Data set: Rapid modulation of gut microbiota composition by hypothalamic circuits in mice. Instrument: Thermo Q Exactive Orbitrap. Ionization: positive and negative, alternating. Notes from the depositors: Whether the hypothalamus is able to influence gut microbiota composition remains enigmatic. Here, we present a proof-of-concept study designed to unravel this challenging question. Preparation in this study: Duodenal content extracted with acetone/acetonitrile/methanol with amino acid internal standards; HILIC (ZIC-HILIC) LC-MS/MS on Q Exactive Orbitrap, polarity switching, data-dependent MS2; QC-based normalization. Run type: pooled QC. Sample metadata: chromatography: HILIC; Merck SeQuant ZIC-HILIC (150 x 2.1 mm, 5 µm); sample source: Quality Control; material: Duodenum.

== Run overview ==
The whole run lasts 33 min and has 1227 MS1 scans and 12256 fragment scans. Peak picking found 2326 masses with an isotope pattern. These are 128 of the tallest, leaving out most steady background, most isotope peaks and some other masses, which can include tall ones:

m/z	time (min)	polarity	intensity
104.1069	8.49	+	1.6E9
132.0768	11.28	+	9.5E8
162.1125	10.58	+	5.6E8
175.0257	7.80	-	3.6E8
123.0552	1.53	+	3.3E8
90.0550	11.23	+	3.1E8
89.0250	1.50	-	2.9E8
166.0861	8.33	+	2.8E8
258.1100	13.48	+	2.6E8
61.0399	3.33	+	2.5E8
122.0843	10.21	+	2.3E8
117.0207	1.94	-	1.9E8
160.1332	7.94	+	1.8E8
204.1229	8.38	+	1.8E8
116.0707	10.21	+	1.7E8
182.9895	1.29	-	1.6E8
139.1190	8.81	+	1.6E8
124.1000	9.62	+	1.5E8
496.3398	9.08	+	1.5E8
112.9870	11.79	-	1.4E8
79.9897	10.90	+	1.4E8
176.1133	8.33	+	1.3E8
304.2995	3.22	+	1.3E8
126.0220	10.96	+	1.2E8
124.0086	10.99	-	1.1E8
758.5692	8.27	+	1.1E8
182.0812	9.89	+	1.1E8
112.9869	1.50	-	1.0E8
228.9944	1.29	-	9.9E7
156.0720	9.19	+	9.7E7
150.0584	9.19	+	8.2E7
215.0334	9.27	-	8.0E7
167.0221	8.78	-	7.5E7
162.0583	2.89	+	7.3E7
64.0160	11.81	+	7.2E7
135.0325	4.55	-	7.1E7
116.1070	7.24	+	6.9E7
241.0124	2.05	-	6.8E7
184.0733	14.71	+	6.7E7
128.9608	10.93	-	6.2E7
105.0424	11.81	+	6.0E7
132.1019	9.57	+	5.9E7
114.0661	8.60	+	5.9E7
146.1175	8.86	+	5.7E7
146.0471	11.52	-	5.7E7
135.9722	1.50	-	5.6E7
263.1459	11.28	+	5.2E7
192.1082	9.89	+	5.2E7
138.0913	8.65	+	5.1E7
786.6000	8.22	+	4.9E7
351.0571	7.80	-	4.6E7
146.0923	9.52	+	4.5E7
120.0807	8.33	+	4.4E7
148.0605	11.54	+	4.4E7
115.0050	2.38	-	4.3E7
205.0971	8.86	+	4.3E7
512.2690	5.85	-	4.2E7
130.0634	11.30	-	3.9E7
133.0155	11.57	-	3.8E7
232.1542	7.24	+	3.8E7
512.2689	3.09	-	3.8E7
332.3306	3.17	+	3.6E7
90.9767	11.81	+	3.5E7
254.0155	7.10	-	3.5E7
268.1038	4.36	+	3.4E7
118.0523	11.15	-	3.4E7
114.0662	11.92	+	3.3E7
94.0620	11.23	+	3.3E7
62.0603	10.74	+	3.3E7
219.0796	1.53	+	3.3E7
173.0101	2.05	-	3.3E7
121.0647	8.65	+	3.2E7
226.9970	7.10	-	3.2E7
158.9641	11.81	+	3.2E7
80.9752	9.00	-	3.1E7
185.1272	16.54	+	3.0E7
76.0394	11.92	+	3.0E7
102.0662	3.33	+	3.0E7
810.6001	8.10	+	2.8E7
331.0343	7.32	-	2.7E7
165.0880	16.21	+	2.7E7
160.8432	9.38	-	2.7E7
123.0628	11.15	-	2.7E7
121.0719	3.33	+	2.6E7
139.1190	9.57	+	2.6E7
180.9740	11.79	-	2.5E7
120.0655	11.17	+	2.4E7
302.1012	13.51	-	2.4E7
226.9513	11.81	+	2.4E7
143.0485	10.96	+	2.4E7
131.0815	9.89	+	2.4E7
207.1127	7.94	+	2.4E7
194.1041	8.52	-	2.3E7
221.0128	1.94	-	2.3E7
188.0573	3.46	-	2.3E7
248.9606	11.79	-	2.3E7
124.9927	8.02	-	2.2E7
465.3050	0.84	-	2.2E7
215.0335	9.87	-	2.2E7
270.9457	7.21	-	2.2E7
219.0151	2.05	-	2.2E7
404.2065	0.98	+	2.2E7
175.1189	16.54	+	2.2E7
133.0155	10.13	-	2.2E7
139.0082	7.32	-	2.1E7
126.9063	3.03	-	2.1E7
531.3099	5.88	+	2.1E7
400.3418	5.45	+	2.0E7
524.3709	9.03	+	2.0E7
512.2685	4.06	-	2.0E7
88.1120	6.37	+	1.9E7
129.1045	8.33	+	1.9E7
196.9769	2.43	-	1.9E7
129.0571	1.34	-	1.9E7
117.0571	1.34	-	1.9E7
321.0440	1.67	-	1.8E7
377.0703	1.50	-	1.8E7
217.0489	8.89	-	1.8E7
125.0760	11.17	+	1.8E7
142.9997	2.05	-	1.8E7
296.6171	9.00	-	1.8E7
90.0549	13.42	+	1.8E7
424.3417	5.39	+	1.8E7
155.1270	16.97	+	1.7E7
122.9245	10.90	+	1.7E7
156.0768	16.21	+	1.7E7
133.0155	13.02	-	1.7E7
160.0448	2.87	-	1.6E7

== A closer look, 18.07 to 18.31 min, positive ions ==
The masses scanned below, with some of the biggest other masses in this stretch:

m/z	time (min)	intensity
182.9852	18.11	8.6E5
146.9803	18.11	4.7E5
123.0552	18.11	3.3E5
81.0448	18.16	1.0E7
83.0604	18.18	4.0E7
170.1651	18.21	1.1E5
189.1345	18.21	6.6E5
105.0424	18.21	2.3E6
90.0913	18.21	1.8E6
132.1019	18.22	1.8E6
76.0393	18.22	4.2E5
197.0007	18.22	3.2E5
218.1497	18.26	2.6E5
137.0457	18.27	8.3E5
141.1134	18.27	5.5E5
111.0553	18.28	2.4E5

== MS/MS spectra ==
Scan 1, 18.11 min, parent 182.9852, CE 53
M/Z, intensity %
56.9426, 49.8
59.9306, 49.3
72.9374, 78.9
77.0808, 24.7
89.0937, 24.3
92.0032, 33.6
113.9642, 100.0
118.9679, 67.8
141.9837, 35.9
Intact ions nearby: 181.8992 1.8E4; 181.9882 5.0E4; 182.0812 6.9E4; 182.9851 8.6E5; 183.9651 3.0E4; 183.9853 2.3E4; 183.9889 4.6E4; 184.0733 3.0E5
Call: Likely inorganic or metal-containing ion. (p = 0.80)

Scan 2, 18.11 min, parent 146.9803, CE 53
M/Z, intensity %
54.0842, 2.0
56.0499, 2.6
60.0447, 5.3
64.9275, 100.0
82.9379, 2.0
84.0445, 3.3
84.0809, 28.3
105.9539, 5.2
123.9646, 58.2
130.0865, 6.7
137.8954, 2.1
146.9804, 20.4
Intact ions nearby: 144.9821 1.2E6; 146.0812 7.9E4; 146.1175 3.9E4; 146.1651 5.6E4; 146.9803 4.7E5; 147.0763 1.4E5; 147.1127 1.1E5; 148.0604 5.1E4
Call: Likely inorganic or metal-containing ion. (p = 0.80)

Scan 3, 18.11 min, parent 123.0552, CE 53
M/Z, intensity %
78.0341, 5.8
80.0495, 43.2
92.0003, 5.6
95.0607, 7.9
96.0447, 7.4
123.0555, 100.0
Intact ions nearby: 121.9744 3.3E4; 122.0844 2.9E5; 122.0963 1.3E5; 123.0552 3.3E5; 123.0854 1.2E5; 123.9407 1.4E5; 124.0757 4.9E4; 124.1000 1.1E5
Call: [M+H]+ of C6H6N2O, probably Nicotinamide, NC(=O)c1cccnc1. (p = 0.88).
Assigned peaks:
- 123.0555: C6H7N2O+ precursor
- 96.0447: C5H6NO+
- 95.0607: C5H7N2+
- 80.0495: C5H6N+
- 78.0341: C5H4N+
Chance of each structure for C6H6N2O [M+H]+:
- Nicotinamide, NC(=O)c1cccnc1 (88%)
- Isonicotinamide, NC(=O)c1ccncc1 (4%)
- something else (8%)

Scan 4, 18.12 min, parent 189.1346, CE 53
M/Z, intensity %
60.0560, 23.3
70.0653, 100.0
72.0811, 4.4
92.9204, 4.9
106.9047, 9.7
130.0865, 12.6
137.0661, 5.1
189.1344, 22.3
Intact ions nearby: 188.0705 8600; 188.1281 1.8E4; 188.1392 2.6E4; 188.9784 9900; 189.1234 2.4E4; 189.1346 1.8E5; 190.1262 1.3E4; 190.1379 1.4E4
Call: [M+H]+ of C7H16N4O2; probably Arginine methyl ester, COC(=O)C(N)CCCN=C(N)N or a near isomer. (p = 0.80).
Assigned peaks:
- 189.1344: C7H17N4O2+ precursor
- 130.0865: C6H12NO2+
- 72.0811: C4H10N+
- 70.0653: C4H8N+

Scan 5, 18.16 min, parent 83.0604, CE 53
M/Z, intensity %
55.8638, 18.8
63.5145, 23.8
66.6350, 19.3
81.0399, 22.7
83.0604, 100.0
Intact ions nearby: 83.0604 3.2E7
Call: Ion formula C4H7N2+; adduct and structure open. This scan alone may not settle the call.

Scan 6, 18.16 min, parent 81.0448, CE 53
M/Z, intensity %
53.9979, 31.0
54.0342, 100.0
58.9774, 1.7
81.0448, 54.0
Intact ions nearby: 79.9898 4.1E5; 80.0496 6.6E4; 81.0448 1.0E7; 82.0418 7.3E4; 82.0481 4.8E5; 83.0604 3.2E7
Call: C4H5N2+; most likely C4H4N2 as [M+H]+. No structure assigned. (p = 0.71).
Assigned peaks:
- 81.0448: C4H5N2+ precursor
- 54.0342: C3H4N+
Chance of each structure for C4H4N2 [M+H]+:
- Pyrimidine, c1cncnc1 (33%)
- Pyrazine, c1cnccn1 (11%)
- Pyridazine, c1ccnnc1 (5%)
- something else (51%)

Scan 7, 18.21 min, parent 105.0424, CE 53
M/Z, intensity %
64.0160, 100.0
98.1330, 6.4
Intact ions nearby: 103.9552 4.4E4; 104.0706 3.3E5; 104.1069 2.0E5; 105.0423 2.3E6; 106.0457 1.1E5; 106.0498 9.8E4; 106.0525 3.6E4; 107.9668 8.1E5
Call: Ion formula C4H6N2Na+; adduct and structure open. Another ion of the same compound would help confirm this. (p = 0.93).
Assigned peaks:
- 64.0160: C2H3NNa+

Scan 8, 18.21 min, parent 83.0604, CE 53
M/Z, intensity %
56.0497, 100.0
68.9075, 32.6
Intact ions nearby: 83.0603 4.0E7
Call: C4H7N2+; most likely C4H6N2 as [M+H]+. No structure assigned. This scan alone may not settle the call. (p = 0.71).
Assigned peaks:
- 56.0497: C3H6N+
Chance of each structure for C4H6N2 [M+H]+:
- Fomepizole, Cc1cn[nH]c1 (33%)
- 1-Methylimidazole, Cn1ccnc1 (9%)
- 4-methylimidazole, Cc1cnc[nH]1 (4%)
- something else (54%)

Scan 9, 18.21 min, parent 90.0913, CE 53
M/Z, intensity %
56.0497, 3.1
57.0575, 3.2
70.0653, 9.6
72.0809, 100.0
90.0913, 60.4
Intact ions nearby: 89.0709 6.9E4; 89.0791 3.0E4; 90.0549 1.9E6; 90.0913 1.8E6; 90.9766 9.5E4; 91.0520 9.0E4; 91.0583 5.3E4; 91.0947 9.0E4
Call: [M+H]+ of C4H11NO, probably Dimethylethanolamine, CN(C)CCO. (p = 0.77) The spectrum may be mixed.
Assigned peaks:
- 90.0913: C4H12NO+ precursor
- 72.0809: C4H10N+
Chance of each structure for C4H11NO [M+H]+:
- Dimethylethanolamine, CN(C)CCO (77%)
- something else (23%)

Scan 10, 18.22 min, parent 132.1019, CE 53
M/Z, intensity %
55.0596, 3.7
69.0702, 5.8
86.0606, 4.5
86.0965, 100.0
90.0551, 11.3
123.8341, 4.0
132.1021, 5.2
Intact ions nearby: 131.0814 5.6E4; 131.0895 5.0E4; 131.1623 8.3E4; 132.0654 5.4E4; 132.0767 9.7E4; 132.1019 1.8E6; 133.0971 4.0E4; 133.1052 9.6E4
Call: [M+H]+ of C6H13NO2; a weak lead is Leucine, CC(C)CC(N)C(=O)O or something close to it. (p = 0.55).
Assigned peaks:
- 132.1021: C6H14NO2+ precursor
- 90.0551: C3H8NO2+
- 86.0965: C5H12N+
- 86.0606: C4H8NO+
- 69.0702: C5H9+

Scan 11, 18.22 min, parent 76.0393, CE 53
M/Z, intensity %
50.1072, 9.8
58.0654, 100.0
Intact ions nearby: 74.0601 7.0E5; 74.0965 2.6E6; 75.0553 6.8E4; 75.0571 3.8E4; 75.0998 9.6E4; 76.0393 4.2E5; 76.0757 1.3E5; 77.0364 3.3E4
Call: Ion formula C2H6NO2+; adduct and structure open. This scan alone may not settle the call. Much of the strong signal is not assigned to this ion.

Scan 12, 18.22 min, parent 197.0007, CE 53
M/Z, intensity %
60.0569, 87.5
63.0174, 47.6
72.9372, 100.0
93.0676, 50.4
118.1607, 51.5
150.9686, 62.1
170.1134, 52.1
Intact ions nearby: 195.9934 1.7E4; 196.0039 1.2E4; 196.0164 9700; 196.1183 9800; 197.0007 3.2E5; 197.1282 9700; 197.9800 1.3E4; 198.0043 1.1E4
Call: Likely inorganic or metal-containing ion. This scan alone may not settle the call. (p = 0.78)

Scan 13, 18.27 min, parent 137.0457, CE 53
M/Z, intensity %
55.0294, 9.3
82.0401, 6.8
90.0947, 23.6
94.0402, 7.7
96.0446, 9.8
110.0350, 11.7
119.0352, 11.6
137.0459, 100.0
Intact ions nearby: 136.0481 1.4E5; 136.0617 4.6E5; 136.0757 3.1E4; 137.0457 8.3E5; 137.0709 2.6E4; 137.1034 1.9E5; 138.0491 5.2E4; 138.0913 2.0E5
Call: [M+H]+ of C5H4N4O, probably Hypoxanthine, Oc1ncnc2nc[nH]c12. (p = 0.82).
Assigned peaks:
- 137.0459: C5H5N4O+ precursor
- 119.0352: C5H3N4+
- 110.0350: C4H4N3O+
- 94.0402: C4H4N3+
- 82.0401: C3H4N3+
- 55.0294: C2H3N2+
Chance of each structure for C5H4N4O [M+H]+:
- Hypoxanthine, Oc1ncnc2nc[nH]c12 (82%)
- Allopurinol, Oc1ncnc2n[nH]cc12 (6%)
- something else (12%)

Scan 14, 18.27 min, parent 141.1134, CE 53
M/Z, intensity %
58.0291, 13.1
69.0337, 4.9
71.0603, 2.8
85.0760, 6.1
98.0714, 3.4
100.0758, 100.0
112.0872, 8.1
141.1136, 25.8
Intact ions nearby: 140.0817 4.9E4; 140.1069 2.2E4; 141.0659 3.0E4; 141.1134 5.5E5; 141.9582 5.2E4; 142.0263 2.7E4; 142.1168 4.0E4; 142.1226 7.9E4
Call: Ion formula C6H13N4+; adduct and structure open.

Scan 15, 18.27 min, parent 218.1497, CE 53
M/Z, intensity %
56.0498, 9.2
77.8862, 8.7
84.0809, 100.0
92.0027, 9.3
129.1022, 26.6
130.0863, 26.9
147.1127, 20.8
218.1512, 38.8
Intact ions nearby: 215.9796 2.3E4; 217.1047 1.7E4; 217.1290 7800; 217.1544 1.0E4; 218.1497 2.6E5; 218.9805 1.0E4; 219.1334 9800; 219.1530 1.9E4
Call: Ion formula C9H20N3O3+; adduct and structure open. (p = 1.00).
Assigned peaks:
- 218.1512: C9H20N3O3+ precursor
- 147.1127: C6H15N2O2+
- 130.0863: C6H12NO2+
- 129.1022: C6H13N2O+
- 84.0809: C5H10N+
- 56.0498: C3H6N+

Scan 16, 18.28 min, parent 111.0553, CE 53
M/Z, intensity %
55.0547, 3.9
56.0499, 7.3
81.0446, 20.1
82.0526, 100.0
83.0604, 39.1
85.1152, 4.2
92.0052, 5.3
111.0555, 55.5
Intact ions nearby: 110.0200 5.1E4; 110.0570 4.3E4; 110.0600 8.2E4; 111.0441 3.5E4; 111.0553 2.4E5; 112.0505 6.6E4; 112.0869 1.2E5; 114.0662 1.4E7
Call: [M+H]+ of C5H6N2O, probably Imidazole-4-acetaldehyde, O=CCc1c[nH]cn1. (p = 0.82).
Assigned peaks:
- 111.0555: C5H7N2O+ precursor
- 83.0604: C4H7N2+
- 81.0446: C4H5N2+
- 56.0499: C3H6N+
Chance of each structure for C5H6N2O [M+H]+:
- Imidazole-4-acetaldehyde, O=CCc1c[nH]cn1 (82%)
- something else (18%)

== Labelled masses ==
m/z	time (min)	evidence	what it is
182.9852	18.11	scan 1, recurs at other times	probably an inorganic or metal-containing ion (perhaps background, or a peak's tail)
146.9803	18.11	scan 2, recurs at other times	probably an inorganic or metal-containing ion (perhaps background, or a peak's tail)
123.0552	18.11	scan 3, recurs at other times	likely Nicotinamide, C6H6N2O [M+H]+ (perhaps background, or a peak's tail)
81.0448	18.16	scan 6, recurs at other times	probably C4H4N2 [M+H]+ (perhaps background, or a peak's tail)
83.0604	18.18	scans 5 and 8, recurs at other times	probably C4H6N2 [M+H]+ (perhaps background, or a peak's tail)
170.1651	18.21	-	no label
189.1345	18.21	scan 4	likely Arginine methyl ester or an isomer, C7H16N4O2 [M+H]+
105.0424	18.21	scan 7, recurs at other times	probably C4H6N2Na+ (perhaps background, or a peak's tail)
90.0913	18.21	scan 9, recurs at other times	likely Dimethylethanolamine, C4H11NO [M+H]+ (the spectrum may be mixed) (perhaps background, or a peak's tail)
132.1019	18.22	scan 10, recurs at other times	tentatively Leucine or an isomer, C6H13NO2 [M+H]+ (perhaps background, or a peak's tail)
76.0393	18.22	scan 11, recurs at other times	probably C2H6NO2+ (the spectrum may be mixed) (perhaps background, or a peak's tail)
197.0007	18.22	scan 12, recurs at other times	probably an inorganic or metal-containing ion (perhaps background, or a peak's tail)
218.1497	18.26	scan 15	C9H20N3O3+
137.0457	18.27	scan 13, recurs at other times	likely Hypoxanthine, C5H4N4O [M+H]+ (perhaps background, or a peak's tail)
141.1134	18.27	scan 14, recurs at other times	probably C6H13N4+ (perhaps background, or a peak's tail)
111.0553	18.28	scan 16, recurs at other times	likely Imidazole-4-acetaldehyde, C5H6N2O [M+H]+ (perhaps background, or a peak's tail)